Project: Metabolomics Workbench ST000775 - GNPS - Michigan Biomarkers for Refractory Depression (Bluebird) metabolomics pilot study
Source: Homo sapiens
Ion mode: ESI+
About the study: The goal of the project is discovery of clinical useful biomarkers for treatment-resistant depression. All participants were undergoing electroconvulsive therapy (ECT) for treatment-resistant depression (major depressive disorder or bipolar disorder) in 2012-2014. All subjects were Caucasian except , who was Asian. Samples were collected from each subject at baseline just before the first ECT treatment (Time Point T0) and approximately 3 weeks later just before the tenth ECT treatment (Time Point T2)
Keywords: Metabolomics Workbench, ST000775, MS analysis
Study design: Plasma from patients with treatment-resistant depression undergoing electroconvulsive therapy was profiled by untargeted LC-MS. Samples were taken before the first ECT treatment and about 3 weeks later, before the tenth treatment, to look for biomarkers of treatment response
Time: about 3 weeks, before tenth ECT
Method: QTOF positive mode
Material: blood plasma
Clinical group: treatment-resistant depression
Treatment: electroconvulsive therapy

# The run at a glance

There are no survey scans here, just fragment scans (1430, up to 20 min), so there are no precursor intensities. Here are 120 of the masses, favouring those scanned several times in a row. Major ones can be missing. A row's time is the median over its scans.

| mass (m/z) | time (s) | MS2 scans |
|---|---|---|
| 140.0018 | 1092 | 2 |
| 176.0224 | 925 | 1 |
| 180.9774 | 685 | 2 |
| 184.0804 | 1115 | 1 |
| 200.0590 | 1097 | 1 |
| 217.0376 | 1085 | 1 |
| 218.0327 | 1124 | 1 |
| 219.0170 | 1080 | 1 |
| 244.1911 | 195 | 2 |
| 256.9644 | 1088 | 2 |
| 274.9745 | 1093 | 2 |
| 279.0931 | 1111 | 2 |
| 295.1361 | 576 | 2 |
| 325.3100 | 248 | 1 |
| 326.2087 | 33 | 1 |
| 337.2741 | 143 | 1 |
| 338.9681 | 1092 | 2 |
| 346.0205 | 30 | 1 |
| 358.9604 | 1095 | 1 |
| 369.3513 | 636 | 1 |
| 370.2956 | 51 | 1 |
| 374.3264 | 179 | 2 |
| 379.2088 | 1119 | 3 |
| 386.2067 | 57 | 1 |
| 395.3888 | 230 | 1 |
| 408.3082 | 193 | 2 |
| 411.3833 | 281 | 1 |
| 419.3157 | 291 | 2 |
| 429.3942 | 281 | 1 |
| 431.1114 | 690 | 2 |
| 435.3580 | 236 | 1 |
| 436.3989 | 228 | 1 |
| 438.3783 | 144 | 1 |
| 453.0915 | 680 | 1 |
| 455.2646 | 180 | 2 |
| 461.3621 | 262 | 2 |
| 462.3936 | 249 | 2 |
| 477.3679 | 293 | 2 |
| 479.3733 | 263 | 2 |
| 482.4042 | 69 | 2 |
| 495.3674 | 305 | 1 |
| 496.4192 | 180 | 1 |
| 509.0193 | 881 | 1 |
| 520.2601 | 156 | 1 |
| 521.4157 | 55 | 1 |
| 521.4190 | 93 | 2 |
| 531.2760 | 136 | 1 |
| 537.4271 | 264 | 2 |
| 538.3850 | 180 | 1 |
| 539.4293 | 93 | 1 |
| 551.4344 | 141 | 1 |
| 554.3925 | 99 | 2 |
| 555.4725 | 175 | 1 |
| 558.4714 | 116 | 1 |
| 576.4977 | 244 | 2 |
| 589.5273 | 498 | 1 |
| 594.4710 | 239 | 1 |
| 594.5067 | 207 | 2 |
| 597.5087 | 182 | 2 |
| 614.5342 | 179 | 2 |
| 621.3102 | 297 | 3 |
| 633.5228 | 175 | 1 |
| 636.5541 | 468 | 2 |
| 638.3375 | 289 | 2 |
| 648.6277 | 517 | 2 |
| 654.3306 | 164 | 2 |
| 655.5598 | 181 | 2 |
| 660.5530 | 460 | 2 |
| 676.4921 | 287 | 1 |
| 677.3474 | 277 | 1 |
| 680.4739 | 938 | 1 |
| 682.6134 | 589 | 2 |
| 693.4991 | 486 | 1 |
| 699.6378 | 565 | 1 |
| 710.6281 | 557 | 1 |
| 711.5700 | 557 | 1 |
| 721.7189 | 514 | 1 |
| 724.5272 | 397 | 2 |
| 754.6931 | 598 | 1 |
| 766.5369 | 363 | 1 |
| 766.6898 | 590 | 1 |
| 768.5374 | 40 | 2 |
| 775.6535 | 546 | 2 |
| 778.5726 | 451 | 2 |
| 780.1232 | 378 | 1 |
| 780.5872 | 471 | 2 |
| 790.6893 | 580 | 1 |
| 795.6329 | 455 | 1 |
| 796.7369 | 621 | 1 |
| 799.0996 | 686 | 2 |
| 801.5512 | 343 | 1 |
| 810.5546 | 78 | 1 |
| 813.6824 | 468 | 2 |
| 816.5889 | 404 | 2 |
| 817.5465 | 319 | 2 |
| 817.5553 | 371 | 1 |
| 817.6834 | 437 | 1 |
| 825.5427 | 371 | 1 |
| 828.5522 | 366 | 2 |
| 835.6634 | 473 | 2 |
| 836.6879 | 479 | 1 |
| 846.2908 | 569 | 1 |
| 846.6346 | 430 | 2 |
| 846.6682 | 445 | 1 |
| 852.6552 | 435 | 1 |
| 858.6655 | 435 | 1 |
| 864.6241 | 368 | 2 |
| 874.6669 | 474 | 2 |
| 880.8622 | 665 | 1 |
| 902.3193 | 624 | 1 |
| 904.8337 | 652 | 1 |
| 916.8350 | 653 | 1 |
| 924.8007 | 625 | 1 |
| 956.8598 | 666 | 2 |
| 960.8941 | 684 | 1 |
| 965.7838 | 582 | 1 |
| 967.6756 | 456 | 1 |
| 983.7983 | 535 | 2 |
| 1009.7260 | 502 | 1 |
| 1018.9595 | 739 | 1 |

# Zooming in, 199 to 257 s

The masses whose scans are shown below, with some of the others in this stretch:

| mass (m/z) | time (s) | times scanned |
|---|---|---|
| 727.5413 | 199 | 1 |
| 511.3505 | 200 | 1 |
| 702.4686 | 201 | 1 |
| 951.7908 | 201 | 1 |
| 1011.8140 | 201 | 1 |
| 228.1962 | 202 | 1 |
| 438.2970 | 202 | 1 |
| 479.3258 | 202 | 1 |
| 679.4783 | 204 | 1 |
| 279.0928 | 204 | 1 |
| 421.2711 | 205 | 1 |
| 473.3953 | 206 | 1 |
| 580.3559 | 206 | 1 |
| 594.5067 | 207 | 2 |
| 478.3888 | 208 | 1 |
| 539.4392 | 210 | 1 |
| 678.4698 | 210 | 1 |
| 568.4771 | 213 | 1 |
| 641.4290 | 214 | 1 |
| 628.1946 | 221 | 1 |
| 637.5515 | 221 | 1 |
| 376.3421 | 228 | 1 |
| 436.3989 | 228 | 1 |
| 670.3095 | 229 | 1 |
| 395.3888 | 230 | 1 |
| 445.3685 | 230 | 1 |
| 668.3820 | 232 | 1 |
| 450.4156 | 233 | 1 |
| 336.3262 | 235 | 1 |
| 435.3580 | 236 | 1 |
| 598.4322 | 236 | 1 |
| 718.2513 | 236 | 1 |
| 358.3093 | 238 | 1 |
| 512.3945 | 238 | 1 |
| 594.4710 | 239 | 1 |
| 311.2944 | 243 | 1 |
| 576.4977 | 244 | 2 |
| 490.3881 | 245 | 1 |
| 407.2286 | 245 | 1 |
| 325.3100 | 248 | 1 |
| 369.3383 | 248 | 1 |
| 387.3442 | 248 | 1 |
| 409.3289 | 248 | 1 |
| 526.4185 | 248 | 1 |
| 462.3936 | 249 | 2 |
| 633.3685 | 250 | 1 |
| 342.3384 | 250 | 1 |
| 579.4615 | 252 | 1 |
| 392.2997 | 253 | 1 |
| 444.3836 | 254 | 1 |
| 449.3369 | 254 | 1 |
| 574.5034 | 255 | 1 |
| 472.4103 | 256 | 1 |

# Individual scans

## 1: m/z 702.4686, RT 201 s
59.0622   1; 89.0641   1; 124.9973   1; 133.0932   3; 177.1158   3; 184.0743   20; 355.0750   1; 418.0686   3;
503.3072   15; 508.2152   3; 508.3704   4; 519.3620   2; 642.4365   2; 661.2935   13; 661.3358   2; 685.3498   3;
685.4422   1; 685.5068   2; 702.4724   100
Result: Ion formula probably C37H69NO9P+.

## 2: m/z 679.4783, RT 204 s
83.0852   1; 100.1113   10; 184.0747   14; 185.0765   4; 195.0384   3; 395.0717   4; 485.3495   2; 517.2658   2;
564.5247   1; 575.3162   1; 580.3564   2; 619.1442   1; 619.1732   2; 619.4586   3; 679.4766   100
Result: Losses from the precursor: C2H4O2 to 619.4586. By mass alone: 100.1113 C6H14N+.

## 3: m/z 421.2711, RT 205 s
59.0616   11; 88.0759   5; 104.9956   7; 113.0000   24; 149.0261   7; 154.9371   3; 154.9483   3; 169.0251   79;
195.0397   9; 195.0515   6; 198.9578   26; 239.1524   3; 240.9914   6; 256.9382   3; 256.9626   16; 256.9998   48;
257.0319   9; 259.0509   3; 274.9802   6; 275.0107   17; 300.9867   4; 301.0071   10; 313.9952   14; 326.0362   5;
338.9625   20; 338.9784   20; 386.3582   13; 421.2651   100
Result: By mass alone: 88.0759 C4H10NO+, 59.0616 C2H7N2+.

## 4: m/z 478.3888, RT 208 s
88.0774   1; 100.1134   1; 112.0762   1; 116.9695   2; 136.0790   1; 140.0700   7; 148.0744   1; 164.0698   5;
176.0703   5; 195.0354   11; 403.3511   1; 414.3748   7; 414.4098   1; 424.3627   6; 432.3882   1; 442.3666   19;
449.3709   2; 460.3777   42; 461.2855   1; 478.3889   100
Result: The ion is C29H52NO4+.
Fragment ions: 478.3889 precursor | 460.3777 C29H50NO3+ | 442.3666 C29H48NO2+ | 414.3748 C28H48NO+ | 176.0703 C10H10NO2+ | 140.0700 C7H10NO2+

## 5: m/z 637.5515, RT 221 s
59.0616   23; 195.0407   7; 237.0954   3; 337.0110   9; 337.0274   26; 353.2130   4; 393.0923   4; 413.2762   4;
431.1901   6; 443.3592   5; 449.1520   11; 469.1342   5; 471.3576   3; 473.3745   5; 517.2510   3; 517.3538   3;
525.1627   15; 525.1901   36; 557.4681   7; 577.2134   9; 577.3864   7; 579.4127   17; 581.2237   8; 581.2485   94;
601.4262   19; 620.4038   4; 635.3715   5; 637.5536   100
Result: Ion formula probably C38H73N2O5+. Another ion of the same compound would help confirm this.

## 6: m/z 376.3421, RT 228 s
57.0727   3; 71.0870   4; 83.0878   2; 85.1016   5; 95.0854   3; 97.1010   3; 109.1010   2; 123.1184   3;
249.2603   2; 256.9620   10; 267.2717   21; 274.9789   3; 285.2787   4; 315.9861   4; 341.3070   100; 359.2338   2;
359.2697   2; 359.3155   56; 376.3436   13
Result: C21H46NO4+; most likely C21H42O4 as [M+NH4]+. No structure assigned. Likely class: Glycerolipids.
Fragment ions: 376.3436 precursor | 359.3155 C21H43O4+ | 341.3070 C21H41O3+ | 285.2787 C18H37O2+ | 85.1016 C6H13+

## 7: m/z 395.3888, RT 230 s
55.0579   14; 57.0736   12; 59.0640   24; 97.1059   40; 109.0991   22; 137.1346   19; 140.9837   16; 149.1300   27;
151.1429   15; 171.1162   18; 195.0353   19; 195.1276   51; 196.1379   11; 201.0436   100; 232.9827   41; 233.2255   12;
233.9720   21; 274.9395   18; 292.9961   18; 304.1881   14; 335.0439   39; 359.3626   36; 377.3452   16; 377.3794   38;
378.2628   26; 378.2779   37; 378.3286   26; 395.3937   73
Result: Ion formula probably C26H51O2+. A better scan would help confirm this.

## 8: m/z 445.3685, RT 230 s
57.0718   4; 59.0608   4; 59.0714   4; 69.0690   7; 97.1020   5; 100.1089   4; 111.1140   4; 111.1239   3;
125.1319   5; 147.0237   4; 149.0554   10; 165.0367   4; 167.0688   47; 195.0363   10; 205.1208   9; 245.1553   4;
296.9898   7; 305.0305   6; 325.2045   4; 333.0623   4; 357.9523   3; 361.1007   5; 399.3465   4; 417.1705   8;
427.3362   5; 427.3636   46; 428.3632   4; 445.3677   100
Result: Ion formula probably C29H49O3+. A better scan would help confirm this.

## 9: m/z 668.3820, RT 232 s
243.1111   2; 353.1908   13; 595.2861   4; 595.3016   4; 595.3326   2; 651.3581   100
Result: Ranked ion formulas (unconfirmed): C31H58NO14+, score 0.28. Losses from the precursor: NH3 to 651.3581.

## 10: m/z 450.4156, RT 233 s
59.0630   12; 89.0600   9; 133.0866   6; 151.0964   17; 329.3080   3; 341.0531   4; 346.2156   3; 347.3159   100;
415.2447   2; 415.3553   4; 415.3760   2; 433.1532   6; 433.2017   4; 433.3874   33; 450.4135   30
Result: C25H56NO5+; most likely C25H52O5 as [M+NH4]+. No structure assigned.
Fragment ions: 450.4135 precursor | 433.3874 C25H53O5+ | 347.3159 C20H43O4+ | 151.0964 C6H15O4+

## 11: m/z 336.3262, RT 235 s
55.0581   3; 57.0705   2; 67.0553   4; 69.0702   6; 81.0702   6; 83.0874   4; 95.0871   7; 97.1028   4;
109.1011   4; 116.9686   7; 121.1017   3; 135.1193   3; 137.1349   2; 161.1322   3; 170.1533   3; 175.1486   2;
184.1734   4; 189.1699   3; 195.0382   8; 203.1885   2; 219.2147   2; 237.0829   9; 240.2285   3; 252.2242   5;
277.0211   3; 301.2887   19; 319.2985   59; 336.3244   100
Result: Ranked ion formulas (unconfirmed): C22H42NO+, score 0.90. If right, neutral C22H41NO, [M+H]+. If C22H42NO+: assigned product ions: 319.2985 C22H39O+, 301.2887 C22H37+, 175.1486 C13H19+, 170.1533 C10H20NO+, 161.1322 C12H17+, 121.1017 C9H13+, 109.1011 C8H13+, 81.0702 C6H9+, 69.0702 C5H9+, 67.0553 C5H7+.

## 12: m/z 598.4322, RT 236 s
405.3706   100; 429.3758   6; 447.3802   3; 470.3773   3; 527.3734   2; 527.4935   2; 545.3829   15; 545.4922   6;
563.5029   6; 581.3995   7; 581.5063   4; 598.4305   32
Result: The ion is C33H60NO8+. A better scan would help confirm this.

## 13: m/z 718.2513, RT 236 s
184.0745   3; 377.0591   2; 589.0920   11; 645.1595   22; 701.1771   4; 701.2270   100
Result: Ranked ion formulas (unconfirmed): C31H44NO18+, score 0.33; C35H41FNO14+, score 0.11. Losses from the precursor: NH3 to 701.2270.

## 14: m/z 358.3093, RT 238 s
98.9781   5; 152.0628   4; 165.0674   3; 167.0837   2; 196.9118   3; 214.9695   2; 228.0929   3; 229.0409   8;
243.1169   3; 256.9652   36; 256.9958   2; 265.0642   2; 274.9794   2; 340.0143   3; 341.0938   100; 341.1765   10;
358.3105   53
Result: Ion formula probably C22H41NNaO+. Another ion of the same compound would help confirm this. Much of the strong signal is not assigned to this ion.

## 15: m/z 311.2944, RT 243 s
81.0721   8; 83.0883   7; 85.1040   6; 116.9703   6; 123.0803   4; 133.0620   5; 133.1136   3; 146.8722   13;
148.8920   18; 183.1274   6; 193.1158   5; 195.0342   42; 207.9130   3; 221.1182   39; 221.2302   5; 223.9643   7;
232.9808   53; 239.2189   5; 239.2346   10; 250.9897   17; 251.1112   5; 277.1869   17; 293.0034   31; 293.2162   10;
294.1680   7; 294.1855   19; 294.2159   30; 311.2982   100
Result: Ion formula probably C20H39O2+. Much of the strong signal is not assigned to this ion.

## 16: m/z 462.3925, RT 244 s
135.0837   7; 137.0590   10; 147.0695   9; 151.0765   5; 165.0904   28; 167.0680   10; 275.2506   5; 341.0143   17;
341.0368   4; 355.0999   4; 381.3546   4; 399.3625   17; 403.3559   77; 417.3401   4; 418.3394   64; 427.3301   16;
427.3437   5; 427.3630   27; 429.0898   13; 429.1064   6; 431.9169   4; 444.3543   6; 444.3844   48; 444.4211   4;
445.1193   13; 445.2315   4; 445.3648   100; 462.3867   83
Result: The ion is C29H52NO3+. A better scan would help confirm this.

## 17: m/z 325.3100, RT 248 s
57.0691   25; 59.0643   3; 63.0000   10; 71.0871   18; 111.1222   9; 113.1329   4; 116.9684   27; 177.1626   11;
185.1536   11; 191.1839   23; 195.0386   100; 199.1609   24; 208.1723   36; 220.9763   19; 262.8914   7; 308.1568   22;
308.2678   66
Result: Ion formula probably C21H41O2+. A better scan would help confirm this. Much of the strong signal is not assigned to this ion.

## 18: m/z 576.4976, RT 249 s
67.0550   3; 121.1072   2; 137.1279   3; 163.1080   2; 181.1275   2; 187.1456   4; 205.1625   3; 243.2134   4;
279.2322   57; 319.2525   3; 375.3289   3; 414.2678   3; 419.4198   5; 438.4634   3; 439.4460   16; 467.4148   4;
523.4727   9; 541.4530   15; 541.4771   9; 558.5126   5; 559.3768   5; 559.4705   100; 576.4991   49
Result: The ion is C36H66NO4+.
Fragment ions: 576.4991 precursor | 559.4705 C36H63O4+ | 523.4727 C33H63O4+ | 279.2322 C18H31O2+

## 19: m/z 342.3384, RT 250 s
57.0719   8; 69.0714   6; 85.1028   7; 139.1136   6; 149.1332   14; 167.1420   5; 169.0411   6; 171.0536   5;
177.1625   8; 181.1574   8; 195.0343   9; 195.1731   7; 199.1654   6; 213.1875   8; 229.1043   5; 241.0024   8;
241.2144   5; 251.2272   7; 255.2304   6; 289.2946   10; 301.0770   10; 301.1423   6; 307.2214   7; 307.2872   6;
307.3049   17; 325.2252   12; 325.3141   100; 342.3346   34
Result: The ion is C21H44NO2+. A better scan would help confirm this.

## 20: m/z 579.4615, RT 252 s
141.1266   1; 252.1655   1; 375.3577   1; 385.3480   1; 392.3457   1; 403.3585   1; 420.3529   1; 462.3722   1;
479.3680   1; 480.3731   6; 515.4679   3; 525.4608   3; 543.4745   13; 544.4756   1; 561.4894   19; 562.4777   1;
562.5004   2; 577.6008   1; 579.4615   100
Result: Ion formula probably C33H64NaO6+. Another ion of the same compound would help confirm this.

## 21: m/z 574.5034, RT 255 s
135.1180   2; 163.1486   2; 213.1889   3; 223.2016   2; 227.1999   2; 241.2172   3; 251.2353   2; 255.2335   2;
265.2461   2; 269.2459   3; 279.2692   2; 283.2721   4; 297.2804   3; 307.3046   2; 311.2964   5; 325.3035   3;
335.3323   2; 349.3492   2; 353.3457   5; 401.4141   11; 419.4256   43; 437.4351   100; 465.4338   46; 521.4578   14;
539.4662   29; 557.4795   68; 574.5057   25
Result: C33H68NO6+; most likely C33H64O6 as [M+NH4]+. No structure assigned. Likely class: Fatty Acyls.
Fragment ions: 574.5057 precursor | 557.4795 C33H65O6+ | 539.4662 C33H63O5+ | 521.4578 C33H61O4+ | 465.4338 C30H57O3+ | 437.4351 C29H57O2+ | 311.2964 C20H39O2+

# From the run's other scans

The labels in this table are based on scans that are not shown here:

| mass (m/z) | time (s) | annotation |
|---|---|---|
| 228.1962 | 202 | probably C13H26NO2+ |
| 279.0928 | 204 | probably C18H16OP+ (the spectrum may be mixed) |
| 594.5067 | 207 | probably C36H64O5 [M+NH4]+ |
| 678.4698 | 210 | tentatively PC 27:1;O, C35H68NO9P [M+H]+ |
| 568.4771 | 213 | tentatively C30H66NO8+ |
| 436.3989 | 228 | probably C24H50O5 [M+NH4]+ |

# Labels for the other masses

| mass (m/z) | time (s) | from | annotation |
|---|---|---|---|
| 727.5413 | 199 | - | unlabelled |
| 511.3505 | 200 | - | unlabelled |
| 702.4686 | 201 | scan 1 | tentatively C37H69NO9P+ |
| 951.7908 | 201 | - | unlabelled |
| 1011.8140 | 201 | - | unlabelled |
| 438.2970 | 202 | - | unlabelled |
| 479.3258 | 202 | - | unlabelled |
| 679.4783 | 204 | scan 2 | unlabelled |
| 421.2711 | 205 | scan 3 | unlabelled |
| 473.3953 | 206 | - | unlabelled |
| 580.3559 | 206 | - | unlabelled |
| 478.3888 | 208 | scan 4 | C29H52NO4+ |
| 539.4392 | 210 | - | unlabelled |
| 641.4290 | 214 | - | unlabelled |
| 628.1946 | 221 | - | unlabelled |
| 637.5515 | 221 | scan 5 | tentatively C38H73N2O5+ |
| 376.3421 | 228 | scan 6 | probably C21H42O4 [M+NH4]+ |
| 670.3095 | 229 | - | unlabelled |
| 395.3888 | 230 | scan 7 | tentatively C26H51O2+ |
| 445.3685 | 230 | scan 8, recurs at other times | tentatively C29H49O3+ (perhaps background, or a peak's tail) |
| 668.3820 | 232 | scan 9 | unlabelled |
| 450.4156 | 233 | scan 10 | probably C25H52O5 [M+NH4]+ |
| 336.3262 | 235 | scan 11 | unlabelled |
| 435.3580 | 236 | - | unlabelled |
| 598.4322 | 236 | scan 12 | probably C33H60NO8+ |
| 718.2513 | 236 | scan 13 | unlabelled |
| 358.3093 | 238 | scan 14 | tentatively C22H41NNaO+ (the spectrum may be mixed) |
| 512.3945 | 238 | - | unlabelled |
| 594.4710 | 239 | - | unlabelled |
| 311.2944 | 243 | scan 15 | tentatively C20H39O2+ (the spectrum may be mixed) |
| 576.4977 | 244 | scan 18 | C36H66NO4+ |
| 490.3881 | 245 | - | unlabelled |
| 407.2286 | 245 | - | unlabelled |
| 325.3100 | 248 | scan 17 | tentatively C21H41O2+ (the spectrum may be mixed) |
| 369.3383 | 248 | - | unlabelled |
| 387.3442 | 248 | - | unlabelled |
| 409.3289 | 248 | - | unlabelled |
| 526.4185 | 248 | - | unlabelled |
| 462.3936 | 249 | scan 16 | probably C29H52NO3+ |
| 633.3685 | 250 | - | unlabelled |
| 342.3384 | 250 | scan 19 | probably C21H44NO2+ |
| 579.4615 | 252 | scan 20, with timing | probably [M+Na]+ of the molecule that gives 574.5034 (C33H64O6) |
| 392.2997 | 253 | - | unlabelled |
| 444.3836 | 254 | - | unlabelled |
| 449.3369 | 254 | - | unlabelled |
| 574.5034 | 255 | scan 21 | probably C33H64O6 [M+NH4]+ |
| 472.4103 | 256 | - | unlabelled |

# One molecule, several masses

- At 255 s, 2 masses probably come from one molecule, C33H64O6: 574.5034 [M+NH4]+ and 579.4615 [M+Na]+.